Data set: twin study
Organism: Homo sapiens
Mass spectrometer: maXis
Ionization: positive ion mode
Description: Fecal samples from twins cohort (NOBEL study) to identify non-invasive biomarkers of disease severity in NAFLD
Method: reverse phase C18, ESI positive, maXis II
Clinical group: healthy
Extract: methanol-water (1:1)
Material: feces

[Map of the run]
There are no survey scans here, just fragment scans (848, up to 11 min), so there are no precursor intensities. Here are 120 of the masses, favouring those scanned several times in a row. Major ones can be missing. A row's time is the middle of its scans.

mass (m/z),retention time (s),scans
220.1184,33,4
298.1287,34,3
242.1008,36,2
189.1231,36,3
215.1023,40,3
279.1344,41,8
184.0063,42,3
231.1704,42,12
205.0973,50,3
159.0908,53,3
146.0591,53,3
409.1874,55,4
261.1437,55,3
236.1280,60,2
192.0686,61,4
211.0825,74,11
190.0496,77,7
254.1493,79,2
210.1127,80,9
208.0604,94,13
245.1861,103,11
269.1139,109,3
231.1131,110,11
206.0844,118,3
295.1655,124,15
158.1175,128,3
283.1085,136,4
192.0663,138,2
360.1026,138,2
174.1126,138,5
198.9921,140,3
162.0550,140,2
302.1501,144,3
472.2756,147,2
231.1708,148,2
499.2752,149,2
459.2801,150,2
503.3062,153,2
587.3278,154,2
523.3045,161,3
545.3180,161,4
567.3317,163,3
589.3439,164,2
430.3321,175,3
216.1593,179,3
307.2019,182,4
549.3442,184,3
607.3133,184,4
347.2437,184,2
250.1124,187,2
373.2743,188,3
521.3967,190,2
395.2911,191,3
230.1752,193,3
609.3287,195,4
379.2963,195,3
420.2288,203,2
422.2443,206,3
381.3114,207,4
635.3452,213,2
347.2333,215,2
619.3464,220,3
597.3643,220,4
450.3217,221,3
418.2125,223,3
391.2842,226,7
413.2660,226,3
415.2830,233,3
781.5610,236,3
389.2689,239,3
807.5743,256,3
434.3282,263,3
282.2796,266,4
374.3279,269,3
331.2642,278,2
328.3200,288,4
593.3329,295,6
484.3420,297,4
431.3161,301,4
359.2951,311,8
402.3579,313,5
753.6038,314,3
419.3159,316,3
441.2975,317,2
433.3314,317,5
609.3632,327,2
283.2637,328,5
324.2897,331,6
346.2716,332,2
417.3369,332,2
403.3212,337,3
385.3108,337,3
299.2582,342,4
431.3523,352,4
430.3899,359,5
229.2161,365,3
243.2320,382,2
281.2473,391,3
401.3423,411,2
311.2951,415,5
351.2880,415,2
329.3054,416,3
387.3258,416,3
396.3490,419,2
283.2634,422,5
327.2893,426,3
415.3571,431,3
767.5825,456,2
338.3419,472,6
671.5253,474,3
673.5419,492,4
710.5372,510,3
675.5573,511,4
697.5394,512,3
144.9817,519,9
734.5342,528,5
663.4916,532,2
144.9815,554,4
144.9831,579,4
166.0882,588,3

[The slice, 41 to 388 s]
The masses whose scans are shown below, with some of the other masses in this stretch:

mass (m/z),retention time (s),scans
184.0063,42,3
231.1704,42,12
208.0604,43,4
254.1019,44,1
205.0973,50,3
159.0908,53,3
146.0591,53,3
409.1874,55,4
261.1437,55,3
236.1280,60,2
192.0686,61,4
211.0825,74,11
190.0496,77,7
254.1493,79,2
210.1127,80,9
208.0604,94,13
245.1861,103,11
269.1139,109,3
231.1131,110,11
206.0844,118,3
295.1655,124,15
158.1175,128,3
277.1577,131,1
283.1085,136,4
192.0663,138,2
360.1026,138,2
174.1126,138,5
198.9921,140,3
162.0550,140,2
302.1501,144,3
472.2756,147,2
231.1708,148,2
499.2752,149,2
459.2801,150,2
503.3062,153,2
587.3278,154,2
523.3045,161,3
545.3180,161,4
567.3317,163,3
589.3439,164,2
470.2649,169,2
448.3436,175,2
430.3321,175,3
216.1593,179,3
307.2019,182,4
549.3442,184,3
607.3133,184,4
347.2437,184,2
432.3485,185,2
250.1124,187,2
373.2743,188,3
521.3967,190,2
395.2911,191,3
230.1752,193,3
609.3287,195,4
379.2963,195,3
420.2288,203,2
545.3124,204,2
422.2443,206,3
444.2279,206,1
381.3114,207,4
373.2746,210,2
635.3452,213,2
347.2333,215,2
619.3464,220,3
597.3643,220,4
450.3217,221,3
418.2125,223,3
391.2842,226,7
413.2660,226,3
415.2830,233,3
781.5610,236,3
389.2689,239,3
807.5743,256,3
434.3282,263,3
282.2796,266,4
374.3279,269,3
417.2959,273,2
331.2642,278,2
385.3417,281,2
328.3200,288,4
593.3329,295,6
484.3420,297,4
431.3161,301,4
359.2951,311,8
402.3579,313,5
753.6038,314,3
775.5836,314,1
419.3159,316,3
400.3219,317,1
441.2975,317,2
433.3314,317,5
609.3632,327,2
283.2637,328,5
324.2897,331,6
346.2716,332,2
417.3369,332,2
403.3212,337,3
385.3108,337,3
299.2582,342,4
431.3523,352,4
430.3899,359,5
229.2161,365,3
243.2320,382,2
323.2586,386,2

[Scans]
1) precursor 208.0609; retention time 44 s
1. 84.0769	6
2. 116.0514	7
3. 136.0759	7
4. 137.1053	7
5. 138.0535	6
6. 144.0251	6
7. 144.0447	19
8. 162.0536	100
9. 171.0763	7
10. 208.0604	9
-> Likely formula C10H9NO4 ([M+H]+, ion C10H10NO4+). A better scan would help confirm this. Estimated probability 0.90.
Peak formulas, by exact mass: 208.0604 C10H10NO4+ (precursor); 162.0536 C9H8NO2+ loss of CH2O2; 144.0447 C9H6NO+ loss of CH2O2 + H2O; 138.0535 C7H8NO2+ loss of C3H2O2; 136.0759 C8H10NO+ loss of C2O3
Candidates for C10H9NO4 [M+H]+, with the chance of each: 2-(6-hydroxy-2-oxo-1,3-dihydroindol-3-yl)acetic acid, O=C(O)CC1C(=O)Nc2cc(O)ccc21, p=0.07; 2-(7-hydroxy-2-oxo-1,3-dihydroindol-3-yl)acetic acid, O=C(O)CC1C(=O)Nc2c(O)cccc21, p=0.06; 2-(5-hydroxy-2-oxo-1,3-dihydroindol-3-yl)acetic acid, O=C(O)CC1C(=O)Nc2ccc(O)cc21 (in silico), p=0.04; something else, p=0.83

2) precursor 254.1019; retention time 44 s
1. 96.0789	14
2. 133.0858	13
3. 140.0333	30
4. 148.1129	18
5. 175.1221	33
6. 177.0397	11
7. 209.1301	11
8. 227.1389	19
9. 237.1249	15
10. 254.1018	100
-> Fragments with one fitting formula: 140.0333 C6H6NO3+, 133.0858 C6H13O3+. Often a marker: 133.0858 (polyethylene glycol unit); isomers are possible.

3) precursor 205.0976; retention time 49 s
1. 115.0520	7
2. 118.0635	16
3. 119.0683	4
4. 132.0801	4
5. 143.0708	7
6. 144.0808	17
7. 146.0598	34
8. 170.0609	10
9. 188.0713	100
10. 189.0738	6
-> Putatively Tryptophan (C11H12N2O2, [M+H]+): NC(Cc1c[nH]c2ccccc12)C(=O)O The isomer O=C(O)CNCc1c[nH]c2ccccc12 fits about as well. (Organoheterocyclic compounds > Indoles and derivatives).
Peak formulas, by exact mass: 146.0598 C9H8NO+ loss of C2H5NO; 144.0808 C10H10N+ loss of CH3NO2; 132.0801 C9H10N+ loss of C2H3NO2

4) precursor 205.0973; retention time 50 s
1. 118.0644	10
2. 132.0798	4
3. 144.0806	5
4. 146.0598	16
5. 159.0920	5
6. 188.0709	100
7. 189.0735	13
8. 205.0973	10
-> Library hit: Tryptophan; C11H12N2O2; [M+H]+; NC(Cc1c[nH]c2ccccc12)C(=O)O. The spectrum does not separate it from O=C(O)CNCc1c[nH]c2ccccc12.
Peak formulas, by exact mass: 205.0973 C11H13N2O2+ (precursor); 159.0920 C10H11N2+ loss of CH2O2; 146.0598 C9H8NO+ loss of C2H5NO; 144.0806 C10H10N+ loss of CH3NO2; 132.0798 C9H10N+ loss of C2H3NO2; 118.0644 C8H8N+ loss of C3H5NO2

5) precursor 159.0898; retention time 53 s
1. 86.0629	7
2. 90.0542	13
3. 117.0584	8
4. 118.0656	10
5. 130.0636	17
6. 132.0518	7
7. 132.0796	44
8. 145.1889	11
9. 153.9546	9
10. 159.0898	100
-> Fragments with one fitting formula: 132.0796 C9H10N+, 90.0542 C3H8NO2+.

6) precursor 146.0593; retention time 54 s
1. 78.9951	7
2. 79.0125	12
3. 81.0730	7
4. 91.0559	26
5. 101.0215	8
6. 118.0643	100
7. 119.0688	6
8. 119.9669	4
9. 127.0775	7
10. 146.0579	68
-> Neutral losses: CO to 118.0643. Fragments with one fitting formula: 118.0643 C8H8N+. Tentative formulas, best first: C9H8NO+, score 0.40.

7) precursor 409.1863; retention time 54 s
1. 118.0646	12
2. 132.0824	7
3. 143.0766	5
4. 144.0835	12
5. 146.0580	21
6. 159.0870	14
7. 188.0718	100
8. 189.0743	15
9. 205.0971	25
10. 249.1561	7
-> Elutes with scan 3, and the two masses fit one molecule, C11H12N2O2, as [M+H]+ there and [2M+H]+ here. The ion is then C22H25N4O4+.

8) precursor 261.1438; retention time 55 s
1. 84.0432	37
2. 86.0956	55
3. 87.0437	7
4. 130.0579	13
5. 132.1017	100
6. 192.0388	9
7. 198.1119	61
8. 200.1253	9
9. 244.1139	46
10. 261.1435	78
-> [M+H]+ of C11H20N2O5; a weak lead is gamma-Glutamylleucine, CC(C)CC(NC(=O)CCC(N)C(=O)O)C(=O)O or something close to it. Estimated probability 0.59. Likely class: Carboxylic acids and derivatives.
Peak formulas, by exact mass: 261.1435 C11H21N2O5+ (precursor); 198.1119 C10H16NO3+ loss of CH5NO2; 132.1017 C6H14NO2+ loss of C5H7NO3; 87.0437 C4H7O2+ loss of C7H14N2O3; 86.0956 C5H12N+ loss of C6H9NO5; 84.0432 C4H6NO+ loss of C7H15NO4
Candidates for C11H20N2O5 [M+H]+, with the chance of each: gamma-Glutamylleucine, CC(C)CC(NC(=O)CCC(N)C(=O)O)C(=O)O, p=0.45; gamma-Glu-Ile, CCC(C)C(NC(=O)CCC(N)C(=O)O)C(=O)O, p=0.32; Glu-Leu, CC(C)CC(NC(=O)C(N)CCC(=O)O)C(=O)O, p=0.04; something else, p=0.19

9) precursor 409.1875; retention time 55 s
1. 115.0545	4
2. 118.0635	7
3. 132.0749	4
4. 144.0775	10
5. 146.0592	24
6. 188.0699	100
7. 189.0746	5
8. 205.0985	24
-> Appears at about the same time as scan 3, and the two masses fit one molecule, C11H12N2O2, as [M+H]+ there and [2M+H]+ here. So this ion is probably C22H25N4O4+.
Peak formulas, by exact mass: 188.0699 C11H10NO2+; 146.0592 C9H8NO+

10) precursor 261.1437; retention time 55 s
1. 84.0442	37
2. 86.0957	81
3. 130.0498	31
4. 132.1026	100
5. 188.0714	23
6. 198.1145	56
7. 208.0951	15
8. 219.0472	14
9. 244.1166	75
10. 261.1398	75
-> Neutral losses: NH3 to 244.1166. Fragments with one fitting formula: 130.0498 C5H8NO3+, 86.0957 C5H12N+, 84.0442 C4H6NO+. Often a marker: 86.0957 (leucine or isoleucine immonium), 84.0442 (glutamate or glutamine fragment); isomers are possible.

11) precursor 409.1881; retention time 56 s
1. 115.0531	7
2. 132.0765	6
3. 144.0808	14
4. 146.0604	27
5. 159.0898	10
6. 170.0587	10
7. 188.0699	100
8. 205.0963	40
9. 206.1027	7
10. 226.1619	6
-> Elutes with scan 3, and together they fit one molecule, C11H12N2O2, as [M+H]+ there and [2M+H]+ here. That would make the ion C22H25N4O4+.
Peak formulas, by exact mass: 205.0963 C11H13N2O2+; 188.0699 C11H10NO2+; 170.0587 C11H8NO+; 146.0604 C9H8NO+; 144.0808 C10H10N+; 132.0765 C4H10N3O2+; 115.0531 C9H7+

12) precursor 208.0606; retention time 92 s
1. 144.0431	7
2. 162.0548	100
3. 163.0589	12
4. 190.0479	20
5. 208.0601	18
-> Likely formula C10H9NO4 ([M+H]+, ion C10H10NO4+). Estimated probability 0.98.
Peak formulas, by exact mass: 208.0601 C10H10NO4+ (precursor); 162.0548 C9H8NO2+ loss of CH2O2; 144.0431 C9H6NO+ loss of CH2O2 + H2O
Candidates for C10H9NO4 [M+H]+, with the chance of each: 2-(6-hydroxy-2-oxo-1,3-dihydroindol-3-yl)acetic acid, O=C(O)CC1C(=O)Nc2cc(O)ccc21, p=0.08; 2-(7-hydroxy-2-oxo-1,3-dihydroindol-3-yl)acetic acid, O=C(O)CC1C(=O)Nc2c(O)cccc21, p=0.07; 2-(5-hydroxy-2-oxo-1,3-dihydroindol-3-yl)acetic acid, O=C(O)CC1C(=O)Nc2ccc(O)cc21 (in silico), p=0.05; something else, p=0.80

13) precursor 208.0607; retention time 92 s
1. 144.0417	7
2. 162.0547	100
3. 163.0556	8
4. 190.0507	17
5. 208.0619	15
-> Likely formula C10H9NO4 ([M+H]+, ion C10H10NO4+). Estimated probability 0.98.
Peak formulas, by exact mass: 208.0619 C10H10NO4+ (precursor); 162.0547 C9H8NO2+ loss of CH2O2
Candidates for C10H9NO4 [M+H]+, with the chance of each: 2-(6-hydroxy-2-oxo-1,3-dihydroindol-3-yl)acetic acid, O=C(O)CC1C(=O)Nc2cc(O)ccc21, p=0.08; 2-(7-hydroxy-2-oxo-1,3-dihydroindol-3-yl)acetic acid, O=C(O)CC1C(=O)Nc2c(O)cccc21, p=0.07; 2-(5-hydroxy-2-oxo-1,3-dihydroindol-3-yl)acetic acid, O=C(O)CC1C(=O)Nc2ccc(O)cc21 (in silico), p=0.05; something else, p=0.80

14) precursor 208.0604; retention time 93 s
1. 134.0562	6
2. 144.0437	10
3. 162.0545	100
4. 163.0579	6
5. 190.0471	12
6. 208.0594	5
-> Likely formula C10H9NO4 ([M+H]+, ion C10H10NO4+). Estimated probability 0.98. Likely class: Indoles and derivatives.
Peak formulas, by exact mass: 208.0594 C10H10NO4+ (precursor); 162.0545 C9H8NO2+ loss of CH2O2; 144.0437 C9H6NO+ loss of CH2O2 + H2O
Candidates for C10H9NO4 [M+H]+, with the chance of each: 2-(7-hydroxy-2-oxo-1,3-dihydroindol-3-yl)acetic acid, O=C(O)CC1C(=O)Nc2c(O)cccc21, p=0.14; 2-(6-hydroxy-2-oxo-1,3-dihydroindol-3-yl)acetic acid, O=C(O)CC1C(=O)Nc2cc(O)ccc21, p=0.05; 2-(5-hydroxy-2-oxo-1,3-dihydroindol-3-yl)acetic acid, O=C(O)CC1C(=O)Nc2ccc(O)cc21 (in silico), p=0.03; something else, p=0.78

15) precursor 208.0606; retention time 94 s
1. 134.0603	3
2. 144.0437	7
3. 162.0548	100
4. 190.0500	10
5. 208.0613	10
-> Likely formula C10H9NO4 ([M+H]+, ion C10H10NO4+). Estimated probability 0.98. Likely class: Indoles and derivatives.
Peak formulas, by exact mass: 208.0613 C10H10NO4+ (precursor); 190.0500 C10H8NO3+ loss of H2O; 162.0548 C9H8NO2+ loss of CH2O2; 144.0437 C9H6NO+ loss of CH2O2 + H2O
Candidates for C10H9NO4 [M+H]+, with the chance of each: 2-(7-hydroxy-2-oxo-1,3-dihydroindol-3-yl)acetic acid, O=C(O)CC1C(=O)Nc2c(O)cccc21, p=0.14; 2-(6-hydroxy-2-oxo-1,3-dihydroindol-3-yl)acetic acid, O=C(O)CC1C(=O)Nc2cc(O)ccc21, p=0.05; 2-(5-hydroxy-2-oxo-1,3-dihydroindol-3-yl)acetic acid, O=C(O)CC1C(=O)Nc2ccc(O)cc21 (in silico), p=0.03; something else, p=0.78

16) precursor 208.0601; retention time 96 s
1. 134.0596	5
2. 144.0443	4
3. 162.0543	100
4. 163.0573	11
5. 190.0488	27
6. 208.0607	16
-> Likely formula C10H9NO4 ([M+H]+, ion C10H10NO4+). Estimated probability 0.98.
Peak formulas, by exact mass: 208.0607 C10H10NO4+ (precursor); 190.0488 C10H8NO3+ loss of H2O; 162.0543 C9H8NO2+ loss of CH2O2; 134.0596 C8H8NO+ loss of C2H2O3
Candidates for C10H9NO4 [M+H]+, with the chance of each: 2-(6-hydroxy-2-oxo-1,3-dihydroindol-3-yl)acetic acid, O=C(O)CC1C(=O)Nc2cc(O)ccc21, p=0.08; 2-(7-hydroxy-2-oxo-1,3-dihydroindol-3-yl)acetic acid, O=C(O)CC1C(=O)Nc2c(O)cccc21, p=0.07; 2-(5-hydroxy-2-oxo-1,3-dihydroindol-3-yl)acetic acid, O=C(O)CC1C(=O)Nc2ccc(O)cc21 (in silico), p=0.05; something else, p=0.80

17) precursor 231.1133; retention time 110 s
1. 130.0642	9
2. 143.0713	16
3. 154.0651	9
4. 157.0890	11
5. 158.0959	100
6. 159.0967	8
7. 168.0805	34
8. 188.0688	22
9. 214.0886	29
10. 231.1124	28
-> Tetrahydroharman-3-carboxylic acid, C13H14N2O2, [M+H]+, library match (level 2). SMILES CC1NC(C(=O)O)Cc2c1[nH]c1ccccc21.
Peak formulas, by exact mass: 231.1124 C13H15N2O2+ (precursor); 168.0805 C12H10N+ loss of CH5NO2; 158.0959 C11H12N+ loss of C2H3NO2; 154.0651 C11H8N+ loss of C2H7NO2; 130.0642 C9H8N+ indolylmethyl (quinolinium)

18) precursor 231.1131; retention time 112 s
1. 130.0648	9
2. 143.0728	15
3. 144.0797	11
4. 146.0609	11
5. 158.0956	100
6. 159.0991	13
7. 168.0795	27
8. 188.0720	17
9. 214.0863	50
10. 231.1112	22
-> Formula C13H14N2O2, ion [M+H]+. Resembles Tetrahydroharman-3-carboxylic acid (c1ccc2c3c([nH]c2c1)C(C)NC(C(=O)O)C3) but not peak for peak; possibly an isomer. Belongs to Alkaloids and derivatives > Harmala alkaloids.
Peak formulas, by exact mass: 231.1112 C13H15N2O2+ (precursor); 214.0863 C13H12NO2+ loss of NH3; 168.0795 C12H10N+ loss of CH5NO2; 158.0956 C11H12N+ loss of C2H3NO2; 144.0797 C10H10N+ loss of C3H5NO2; 143.0728 C10H9N+•; 130.0648 C9H8N+ loss of C4H7NO2

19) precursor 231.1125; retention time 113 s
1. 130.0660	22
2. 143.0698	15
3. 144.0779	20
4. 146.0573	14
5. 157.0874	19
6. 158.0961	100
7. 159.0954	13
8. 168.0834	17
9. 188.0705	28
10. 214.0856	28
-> [M+H]+ of Tetrahydroharman-3-carboxylic acid (C13H14N2O2); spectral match. CC1NC(C(=O)O)Cc2c1[nH]c1ccccc21. (Harmala alkaloids).
Peak formulas, by exact mass: 214.0856 C13H12NO2+ loss of NH3; 188.0705 C11H10NO2+ loss of C2H5N; 158.0961 C11H12N+ loss of C2H3NO2; 157.0874 C11H11N+•

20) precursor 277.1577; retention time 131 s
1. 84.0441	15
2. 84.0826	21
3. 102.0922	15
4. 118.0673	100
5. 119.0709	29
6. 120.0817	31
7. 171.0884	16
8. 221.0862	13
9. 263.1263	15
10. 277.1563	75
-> Fragments with one fitting formula: 84.0441 C4H6NO+.

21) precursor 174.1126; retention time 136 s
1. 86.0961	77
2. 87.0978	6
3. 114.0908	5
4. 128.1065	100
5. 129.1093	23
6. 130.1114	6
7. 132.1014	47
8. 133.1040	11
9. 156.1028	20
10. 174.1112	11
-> Putatively N-acetyl-l-leucine (C8H15NO3, [M+H]+): OC(=O)C(CC(C)C)NC(C)=O No standard was run, so an isomer is possible.
Peak formulas, by exact mass: 174.1112 C8H16NO3+ (precursor); 132.1014 C6H14NO2+ loss of C2H2O; 128.1065 C7H14NO+ loss of CH2O2; 86.0961 C5H12N+ loss of C3H4O3

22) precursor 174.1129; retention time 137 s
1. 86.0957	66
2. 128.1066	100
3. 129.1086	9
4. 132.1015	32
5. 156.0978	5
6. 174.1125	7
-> Neutral formula C8H15NO3 ([M+H]+); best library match N-acetyl-l-leucine, SMILES CC(=O)NC(CC(C)C)C(=O)O. The isomer N-Acetyl-D-allo-isoleucine (CCC(C)C(NC(C)=O)C(=O)O) fits about as well.
Peak formulas, by exact mass: 174.1125 C8H16NO3+ (precursor); 132.1015 C6H14NO2+ loss of C2H2O; 128.1066 C7H14NO+ loss of CH2O2; 86.0957 C5H12N+ loss of C3H4O3

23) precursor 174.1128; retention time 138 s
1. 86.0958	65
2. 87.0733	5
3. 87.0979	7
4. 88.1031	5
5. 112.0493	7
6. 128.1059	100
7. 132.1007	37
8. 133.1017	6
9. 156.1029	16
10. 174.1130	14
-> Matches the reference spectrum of N-acetyl-l-leucine. Formula C8H15NO3, ion [M+H]+, structure CC(C)CC(NC(C)=O)C(=O)O. Isomers are not excluded.
Peak formulas, by exact mass: 174.1130 C8H16NO3+ (precursor); 132.1007 C6H14NO2+ loss of C2H2O; 128.1059 C7H14NO+ loss of CH2O2; 86.0958 C5H12N+ loss of C3H4O3

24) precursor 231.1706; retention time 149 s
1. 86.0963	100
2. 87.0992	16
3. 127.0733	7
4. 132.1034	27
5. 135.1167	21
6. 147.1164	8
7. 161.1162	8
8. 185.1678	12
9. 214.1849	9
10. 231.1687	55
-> Likely formula C11H22N2O3 ([M+H]+, ion C11H23N2O3+). Estimated probability 0.95. Likely class: Carboxylic acids and derivatives.
Peak formulas, by exact mass: 231.1687 C11H23N2O3+ (precursor); 161.1162 C8H17O3+ loss of C3H6N2; 135.1167 C10H15+; 86.0963 C5H12N+ loss of C6H11NO3

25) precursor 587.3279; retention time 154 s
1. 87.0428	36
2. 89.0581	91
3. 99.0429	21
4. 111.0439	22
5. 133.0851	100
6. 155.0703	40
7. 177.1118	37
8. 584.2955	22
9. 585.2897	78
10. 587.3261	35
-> The ion is C26H51O14+. Another ion of the same compound would help confirm this. Estimated probability 0.95.
Peak formulas, by exact mass: 587.3261 C26H51O14+ (precursor); 177.1118 C8H17O4+; 155.0703 C8H11O3+; 133.0851 C6H13O3+; 111.0439 C6H7O2+; 99.0429 C5H7O2+; 87.0428 C4H7O2+

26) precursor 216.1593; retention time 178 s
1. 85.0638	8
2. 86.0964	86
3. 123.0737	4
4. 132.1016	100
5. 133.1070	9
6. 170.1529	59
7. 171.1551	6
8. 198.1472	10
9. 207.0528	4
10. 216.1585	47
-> The ion is C11H22NO3+. Estimated probability 1.00. Likely class: Carboxylic acids and derivatives.
Peak formulas, by exact mass: 216.1585 C11H22NO3+ (precursor); 198.1472 C11H20NO2+ loss of H2O; 170.1529 C10H20NO+ loss of CH2O2; 132.1016 C6H14NO2+ loss of C5H8O; 86.0964 C5H12N+ loss of C6H10O3; 85.0638 C5H9O+ loss of C6H13NO2

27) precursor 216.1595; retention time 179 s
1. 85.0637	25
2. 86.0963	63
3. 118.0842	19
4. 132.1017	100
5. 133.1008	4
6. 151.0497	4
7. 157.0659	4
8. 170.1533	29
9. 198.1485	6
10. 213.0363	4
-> The ion is C11H22NO3+. Estimated probability 1.00. Likely class: Carboxylic acids and derivatives.
Peak formulas, by exact mass: 198.1485 C11H20NO2+ loss of H2O; 170.1533 C10H20NO+ loss of CH2O2; 132.1017 C6H14NO2+ loss of C5H8O; 86.0963 C5H12N+ loss of C6H10O3; 85.0637 C5H9O+ loss of C6H13NO2

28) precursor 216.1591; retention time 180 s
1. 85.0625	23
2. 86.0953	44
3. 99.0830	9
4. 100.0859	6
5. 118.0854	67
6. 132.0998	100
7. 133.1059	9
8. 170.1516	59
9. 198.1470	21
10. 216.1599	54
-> The ion is C11H22NO3+. A better scan would help confirm this.

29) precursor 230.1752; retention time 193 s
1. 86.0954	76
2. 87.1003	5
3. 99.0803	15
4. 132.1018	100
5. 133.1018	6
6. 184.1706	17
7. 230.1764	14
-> Likely formula C12H23NO3 ([M+H]+, ion C12H24NO3+). Estimated probability 1.00. Likely class: Carboxylic acids and derivatives.
Peak formulas, by exact mass: 230.1764 C12H24NO3+ (precursor); 132.1018 C6H14NO2+ loss of C6H10O; 99.0803 C6H11O+ loss of C6H13NO2; 86.0954 C5H12N+ loss of C7H12O3

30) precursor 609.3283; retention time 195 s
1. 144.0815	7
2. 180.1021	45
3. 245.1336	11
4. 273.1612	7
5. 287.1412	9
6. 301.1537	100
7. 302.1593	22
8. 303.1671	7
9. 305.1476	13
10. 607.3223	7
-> Likely formula C33H44N4O7 ([M+H]+, ion C33H45N4O7+). Estimated probability 0.91.
Peak formulas, by exact mass: 305.1476 C16H21N2O4+; 301.1537 C17H21N2O3+; 287.1412 C21H19O+; 180.1021 C10H14NO2+
Candidates for C33H44N4O7 [M+H]+, with the chance of each: C=CC1=C(C)C(Cc2[nH]c(Cc3[nH]c(CC4NC(=O)C(C)C4CCO)c(C)c3CCC(=O)O)c(CCC(=O)O)c2C)NC1=O, p=0.12; something else, p=0.88

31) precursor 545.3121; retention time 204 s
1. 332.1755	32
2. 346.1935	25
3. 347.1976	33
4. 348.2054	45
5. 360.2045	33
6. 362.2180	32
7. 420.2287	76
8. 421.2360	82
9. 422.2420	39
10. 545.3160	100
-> Not annotated.

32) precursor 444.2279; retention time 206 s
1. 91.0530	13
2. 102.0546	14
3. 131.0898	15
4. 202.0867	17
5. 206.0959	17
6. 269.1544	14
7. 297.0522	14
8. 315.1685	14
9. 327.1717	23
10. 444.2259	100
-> Tentative composition C25H31N3NaO3+. Another ion of the same compound would help confirm this.

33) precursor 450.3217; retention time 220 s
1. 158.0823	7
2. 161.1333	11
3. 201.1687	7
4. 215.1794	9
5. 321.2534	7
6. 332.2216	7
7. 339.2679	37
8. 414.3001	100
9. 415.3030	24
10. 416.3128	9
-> [M+H]+ of C26H43NO5: Glycoursodeoxycholic acid, CC(CCC(=O)NCC(=O)O)C1CCC2C3C(O)CC4CC(O)CCC4(C)C3CCC12C, or an isomer much like it. Estimated probability 0.92.
Peak formulas, by exact mass: 414.3001 C26H40NO3+ loss of 2 H2O; 339.2679 C24H35O+; 332.2216 C20H30NO3+ loss of C6H14O2; 215.1794 C16H23+

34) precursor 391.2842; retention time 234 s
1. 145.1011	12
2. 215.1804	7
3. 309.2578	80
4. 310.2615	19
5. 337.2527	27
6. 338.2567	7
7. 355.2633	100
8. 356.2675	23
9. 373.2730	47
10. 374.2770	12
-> Neutral formula C24H38O4 ([M+H]+); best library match 12-Ketolithocholic acid, SMILES CC(CCC(=O)O)C1CCC2C3CCC4CC(O)CCC4(C)C3CC(=O)C12C.
Peak formulas, by exact mass: 373.2730 C24H37O3+ loss of H2O; 337.2527 C24H33O+ loss of 3 H2O; 309.2578 C23H33+; 145.1011 C11H13+

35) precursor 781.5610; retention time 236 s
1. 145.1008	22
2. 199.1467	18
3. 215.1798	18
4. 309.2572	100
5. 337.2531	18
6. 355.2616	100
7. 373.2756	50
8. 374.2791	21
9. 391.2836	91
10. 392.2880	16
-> The ion is C48H77O8+. Estimated probability 1.00. Likely class: Steroids and steroid derivatives.
Peak formulas, by exact mass: 391.2836 C24H39O4+; 355.2616 C24H35O2+; 309.2572 C23H33+; 199.1467 C15H19+; 145.1008 C11H13+

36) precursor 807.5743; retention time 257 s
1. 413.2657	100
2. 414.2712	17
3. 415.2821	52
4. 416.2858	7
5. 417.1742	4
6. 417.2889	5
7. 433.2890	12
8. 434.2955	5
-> The ion is C48H80NaO8+. Estimated probability 0.96.
Peak formulas, by exact mass: 415.2821 C26H39O4+

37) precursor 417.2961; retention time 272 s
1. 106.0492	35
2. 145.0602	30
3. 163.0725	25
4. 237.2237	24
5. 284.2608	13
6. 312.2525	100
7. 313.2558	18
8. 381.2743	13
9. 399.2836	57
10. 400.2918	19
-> Likely formula C21H40N2O6 ([M+H]+, ion C21H41N2O6+). Estimated probability 0.97.
Peak formulas, by exact mass: 399.2836 C21H39N2O5+ loss of H2O; 381.2743 C21H37N2O4+ loss of 2 H2O; 312.2525 C18H34NO3+ loss of C3H7NO3; 145.0602 C5H9N2O3+; 106.0492 C3H8NO3+
Candidates for C21H40N2O6 [M+H]+, with the chance of each: CCCCCCCCCCCCCC(O)CC(=O)NCC(=O)NC(CO)C(=O)O (in silico), p=0.20; CC(C)CCCCCCCCCCC(O)CC(=O)NCC(=O)NC(CO)C(=O)O (in silico), p=0.04; something else, p=0.76

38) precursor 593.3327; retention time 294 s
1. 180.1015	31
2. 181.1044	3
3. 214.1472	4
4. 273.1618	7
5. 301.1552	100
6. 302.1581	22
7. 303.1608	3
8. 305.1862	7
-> The ion is C33H45N4O6+. Estimated probability 1.00. Likely class: Tetrapyrroles and derivatives.
Peak formulas, by exact mass: 301.1552 C20H19N3+•; 273.1618 C21H21+; 180.1015 C10H14NO2+

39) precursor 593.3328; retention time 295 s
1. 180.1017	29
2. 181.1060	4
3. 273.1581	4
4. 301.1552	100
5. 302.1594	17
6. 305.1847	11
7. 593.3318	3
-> The ion is C33H45N4O6+. Estimated probability 1.00. Likely class: Tetrapyrroles and derivatives.
Peak formulas, by exact mass: 305.1847 C17H25N2O3+; 301.1552 C20H19N3+•; 180.1017 C10H14NO2+

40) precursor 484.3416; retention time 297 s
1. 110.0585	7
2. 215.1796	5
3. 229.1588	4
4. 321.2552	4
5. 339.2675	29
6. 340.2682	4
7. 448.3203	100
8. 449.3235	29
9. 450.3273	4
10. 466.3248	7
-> Tentative composition C30H46NO4+. A better scan would help confirm this. Estimated probability 0.79.
Peak formulas, by exact mass: 448.3203 C30H42NO2+ loss of 2 H2O; 339.2675 C24H35O+ loss of C6H11NO3; 321.2552 C24H33+ loss of C6H13NO4

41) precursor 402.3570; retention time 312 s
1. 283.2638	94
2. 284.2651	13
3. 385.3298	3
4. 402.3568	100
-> The ion is C23H48NO4+. A better scan would help confirm this.

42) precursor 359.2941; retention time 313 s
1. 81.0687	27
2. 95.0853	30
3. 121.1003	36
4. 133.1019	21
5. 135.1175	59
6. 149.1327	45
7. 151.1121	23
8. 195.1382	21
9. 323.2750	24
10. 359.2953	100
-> Fragments with one fitting formula: 121.1003 C9H13+, 95.0853 C7H11+.

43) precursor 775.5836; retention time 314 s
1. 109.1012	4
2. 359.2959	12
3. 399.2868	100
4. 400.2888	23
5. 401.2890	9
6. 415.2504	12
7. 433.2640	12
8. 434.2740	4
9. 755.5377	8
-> The ion is C48H80NaO6+. A better scan would help confirm this. Estimated probability 0.97.

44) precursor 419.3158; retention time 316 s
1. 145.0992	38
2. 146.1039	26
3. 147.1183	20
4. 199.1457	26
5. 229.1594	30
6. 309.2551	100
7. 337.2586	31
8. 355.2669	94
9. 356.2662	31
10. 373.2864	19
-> The ion is C26H43O4+. Much of the strong signal is not assigned to this ion.

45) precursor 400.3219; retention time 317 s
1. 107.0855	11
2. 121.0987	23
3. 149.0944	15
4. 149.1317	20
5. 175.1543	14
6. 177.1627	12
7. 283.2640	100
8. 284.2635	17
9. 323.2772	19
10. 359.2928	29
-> The ion is C26H42NO2+. A better scan would help confirm this.

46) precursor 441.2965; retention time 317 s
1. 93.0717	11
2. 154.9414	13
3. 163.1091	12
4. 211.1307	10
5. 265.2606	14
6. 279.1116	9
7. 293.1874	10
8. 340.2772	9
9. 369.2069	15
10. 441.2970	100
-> The ion is C26H42NaO4+. Another ion of the same compound would help confirm this.

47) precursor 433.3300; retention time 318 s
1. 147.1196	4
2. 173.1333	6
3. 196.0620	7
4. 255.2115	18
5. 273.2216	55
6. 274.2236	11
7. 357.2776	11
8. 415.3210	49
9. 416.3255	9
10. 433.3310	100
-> The ion is C27H45O4+. A better scan would help confirm this.

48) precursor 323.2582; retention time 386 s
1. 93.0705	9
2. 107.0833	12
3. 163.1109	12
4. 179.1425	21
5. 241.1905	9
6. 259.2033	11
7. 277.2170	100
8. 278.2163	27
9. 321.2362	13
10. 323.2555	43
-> The ion is C20H35O3+.

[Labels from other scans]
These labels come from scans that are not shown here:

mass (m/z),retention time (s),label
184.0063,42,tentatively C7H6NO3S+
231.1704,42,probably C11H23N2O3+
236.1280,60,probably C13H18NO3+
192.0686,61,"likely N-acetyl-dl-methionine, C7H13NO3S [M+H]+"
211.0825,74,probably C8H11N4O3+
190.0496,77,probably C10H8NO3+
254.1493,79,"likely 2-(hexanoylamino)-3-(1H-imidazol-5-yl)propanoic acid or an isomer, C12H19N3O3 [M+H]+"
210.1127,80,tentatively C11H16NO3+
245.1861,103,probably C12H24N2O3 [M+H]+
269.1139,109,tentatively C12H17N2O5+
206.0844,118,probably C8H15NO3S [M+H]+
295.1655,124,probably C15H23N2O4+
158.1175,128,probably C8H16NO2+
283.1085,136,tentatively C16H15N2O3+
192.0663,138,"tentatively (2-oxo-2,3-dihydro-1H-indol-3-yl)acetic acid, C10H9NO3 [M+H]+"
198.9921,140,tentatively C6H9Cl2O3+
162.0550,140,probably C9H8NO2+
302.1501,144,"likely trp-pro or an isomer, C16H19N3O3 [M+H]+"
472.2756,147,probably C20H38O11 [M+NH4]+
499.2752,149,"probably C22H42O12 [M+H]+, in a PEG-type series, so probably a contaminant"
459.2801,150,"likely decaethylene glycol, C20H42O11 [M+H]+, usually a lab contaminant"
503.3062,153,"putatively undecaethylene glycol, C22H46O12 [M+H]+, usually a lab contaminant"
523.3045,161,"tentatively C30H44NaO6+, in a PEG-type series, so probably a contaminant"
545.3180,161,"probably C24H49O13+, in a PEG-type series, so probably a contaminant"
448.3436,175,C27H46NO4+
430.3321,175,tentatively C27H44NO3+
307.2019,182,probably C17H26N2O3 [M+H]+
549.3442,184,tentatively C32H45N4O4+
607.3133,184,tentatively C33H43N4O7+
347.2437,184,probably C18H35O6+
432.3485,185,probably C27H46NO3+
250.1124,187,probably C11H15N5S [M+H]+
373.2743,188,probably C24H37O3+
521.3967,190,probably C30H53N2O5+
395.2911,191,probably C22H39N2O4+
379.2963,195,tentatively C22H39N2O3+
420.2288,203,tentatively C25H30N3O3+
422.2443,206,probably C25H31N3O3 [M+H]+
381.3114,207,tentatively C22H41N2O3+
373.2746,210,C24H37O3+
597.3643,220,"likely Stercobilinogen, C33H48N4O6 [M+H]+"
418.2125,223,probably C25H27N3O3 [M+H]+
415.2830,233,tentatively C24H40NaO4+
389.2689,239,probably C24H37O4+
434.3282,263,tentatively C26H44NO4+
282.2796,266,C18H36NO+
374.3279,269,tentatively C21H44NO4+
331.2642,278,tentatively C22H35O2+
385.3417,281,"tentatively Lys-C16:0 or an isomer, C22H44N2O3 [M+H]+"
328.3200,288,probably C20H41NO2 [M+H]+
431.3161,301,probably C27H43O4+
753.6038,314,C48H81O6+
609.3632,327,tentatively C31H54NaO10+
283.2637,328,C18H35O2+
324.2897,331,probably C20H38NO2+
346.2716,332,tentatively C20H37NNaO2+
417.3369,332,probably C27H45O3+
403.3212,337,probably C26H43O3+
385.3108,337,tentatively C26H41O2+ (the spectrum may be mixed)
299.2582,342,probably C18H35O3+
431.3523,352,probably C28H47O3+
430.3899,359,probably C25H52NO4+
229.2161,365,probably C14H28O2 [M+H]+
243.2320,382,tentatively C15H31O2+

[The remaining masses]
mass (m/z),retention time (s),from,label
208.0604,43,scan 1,probably C10H9NO4 [M+H]+
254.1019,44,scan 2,no label
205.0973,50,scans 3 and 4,"putatively Tryptophan or an isomer, C11H12N2O2 [M+H]+"
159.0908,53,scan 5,no label
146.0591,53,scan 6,no label
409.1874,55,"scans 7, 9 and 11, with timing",probably [2M+H]+ of the molecule that gives 205.0973 (putatively Tryptophan or an isomer)
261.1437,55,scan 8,"tentatively gamma-Glutamylleucine or an isomer, C11H20N2O5 [M+H]+"
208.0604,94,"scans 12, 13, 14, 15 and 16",probably C10H9NO4 [M+H]+
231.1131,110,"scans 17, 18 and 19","putatively Tetrahydroharman-3-carboxylic acid, C13H14N2O2 [M+H]+"
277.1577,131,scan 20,no label
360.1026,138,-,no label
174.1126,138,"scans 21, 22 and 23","putatively N-acetyl-l-leucine or an isomer, C8H15NO3 [M+H]+"
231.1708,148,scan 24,probably C11H22N2O3 [M+H]+
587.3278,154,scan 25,"probably C26H51O14+, in a PEG-type series, so probably a contaminant"
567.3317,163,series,"likely a PEG-type polymer or detergent, in a series 44.026 Da apart in neutral mass"
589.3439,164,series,"likely a PEG-type polymer or detergent, in a series 44.026 Da apart in neutral mass"
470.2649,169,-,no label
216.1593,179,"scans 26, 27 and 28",C11H22NO3+
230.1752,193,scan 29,probably C12H23NO3 [M+H]+
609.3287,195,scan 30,probably C33H44N4O7 [M+H]+
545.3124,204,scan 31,no label
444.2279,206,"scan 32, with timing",probably [M+Na]+ of the molecule that gives 422.2443 (C25H31N3O3)
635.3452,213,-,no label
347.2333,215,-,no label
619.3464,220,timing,probably [M+Na]+ of the molecule that gives 597.3643 (likely Stercobilinogen)
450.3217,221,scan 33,"Glycoursodeoxycholic acid or an isomer, C26H43NO5 [M+H]+"
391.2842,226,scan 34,"putatively 12-Ketolithocholic acid, C24H38O4 [M+H]+"
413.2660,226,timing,probably [M+Na]+ of the molecule that gives 391.2842 (putatively 12-Ketolithocholic acid)
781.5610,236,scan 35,C48H77O8+
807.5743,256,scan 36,C48H80NaO8+
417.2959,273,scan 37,probably C21H40N2O6 [M+H]+
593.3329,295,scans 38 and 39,C33H45N4O6+
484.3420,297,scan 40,tentatively C30H46NO4+
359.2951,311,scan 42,no label
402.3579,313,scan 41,probably C23H48NO4+
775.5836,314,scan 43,probably C48H80NaO6+
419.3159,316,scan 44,probably C26H43O4+ (the spectrum may be mixed)
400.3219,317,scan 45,probably C26H42NO2+
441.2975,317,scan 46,probably C26H42NaO4+
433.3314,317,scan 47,probably C27H45O4+
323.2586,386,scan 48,probably C20H35O3+

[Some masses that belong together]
- At 50 s, 2 masses probably come from one molecule, putatively Tryptophan or an isomer (C11H12N2O2): 205.0973 [M+H]+ and 409.1874 [2M+H]+.
- At 206 s, 2 masses probably come from one molecule, C25H31N3O3: 422.2443 [M+H]+ and 444.2279 [M+Na]+.
- At 220 s, 2 masses probably come from one molecule, likely Stercobilinogen (C33H48N4O6): 597.3643 [M+H]+ and 619.3464 [M+Na]+.
- At 226 s, 2 masses probably come from one molecule, putatively 12-Ketolithocholic acid (C24H38O4): 391.2842 [M+H]+ and 413.2660 [M+Na]+.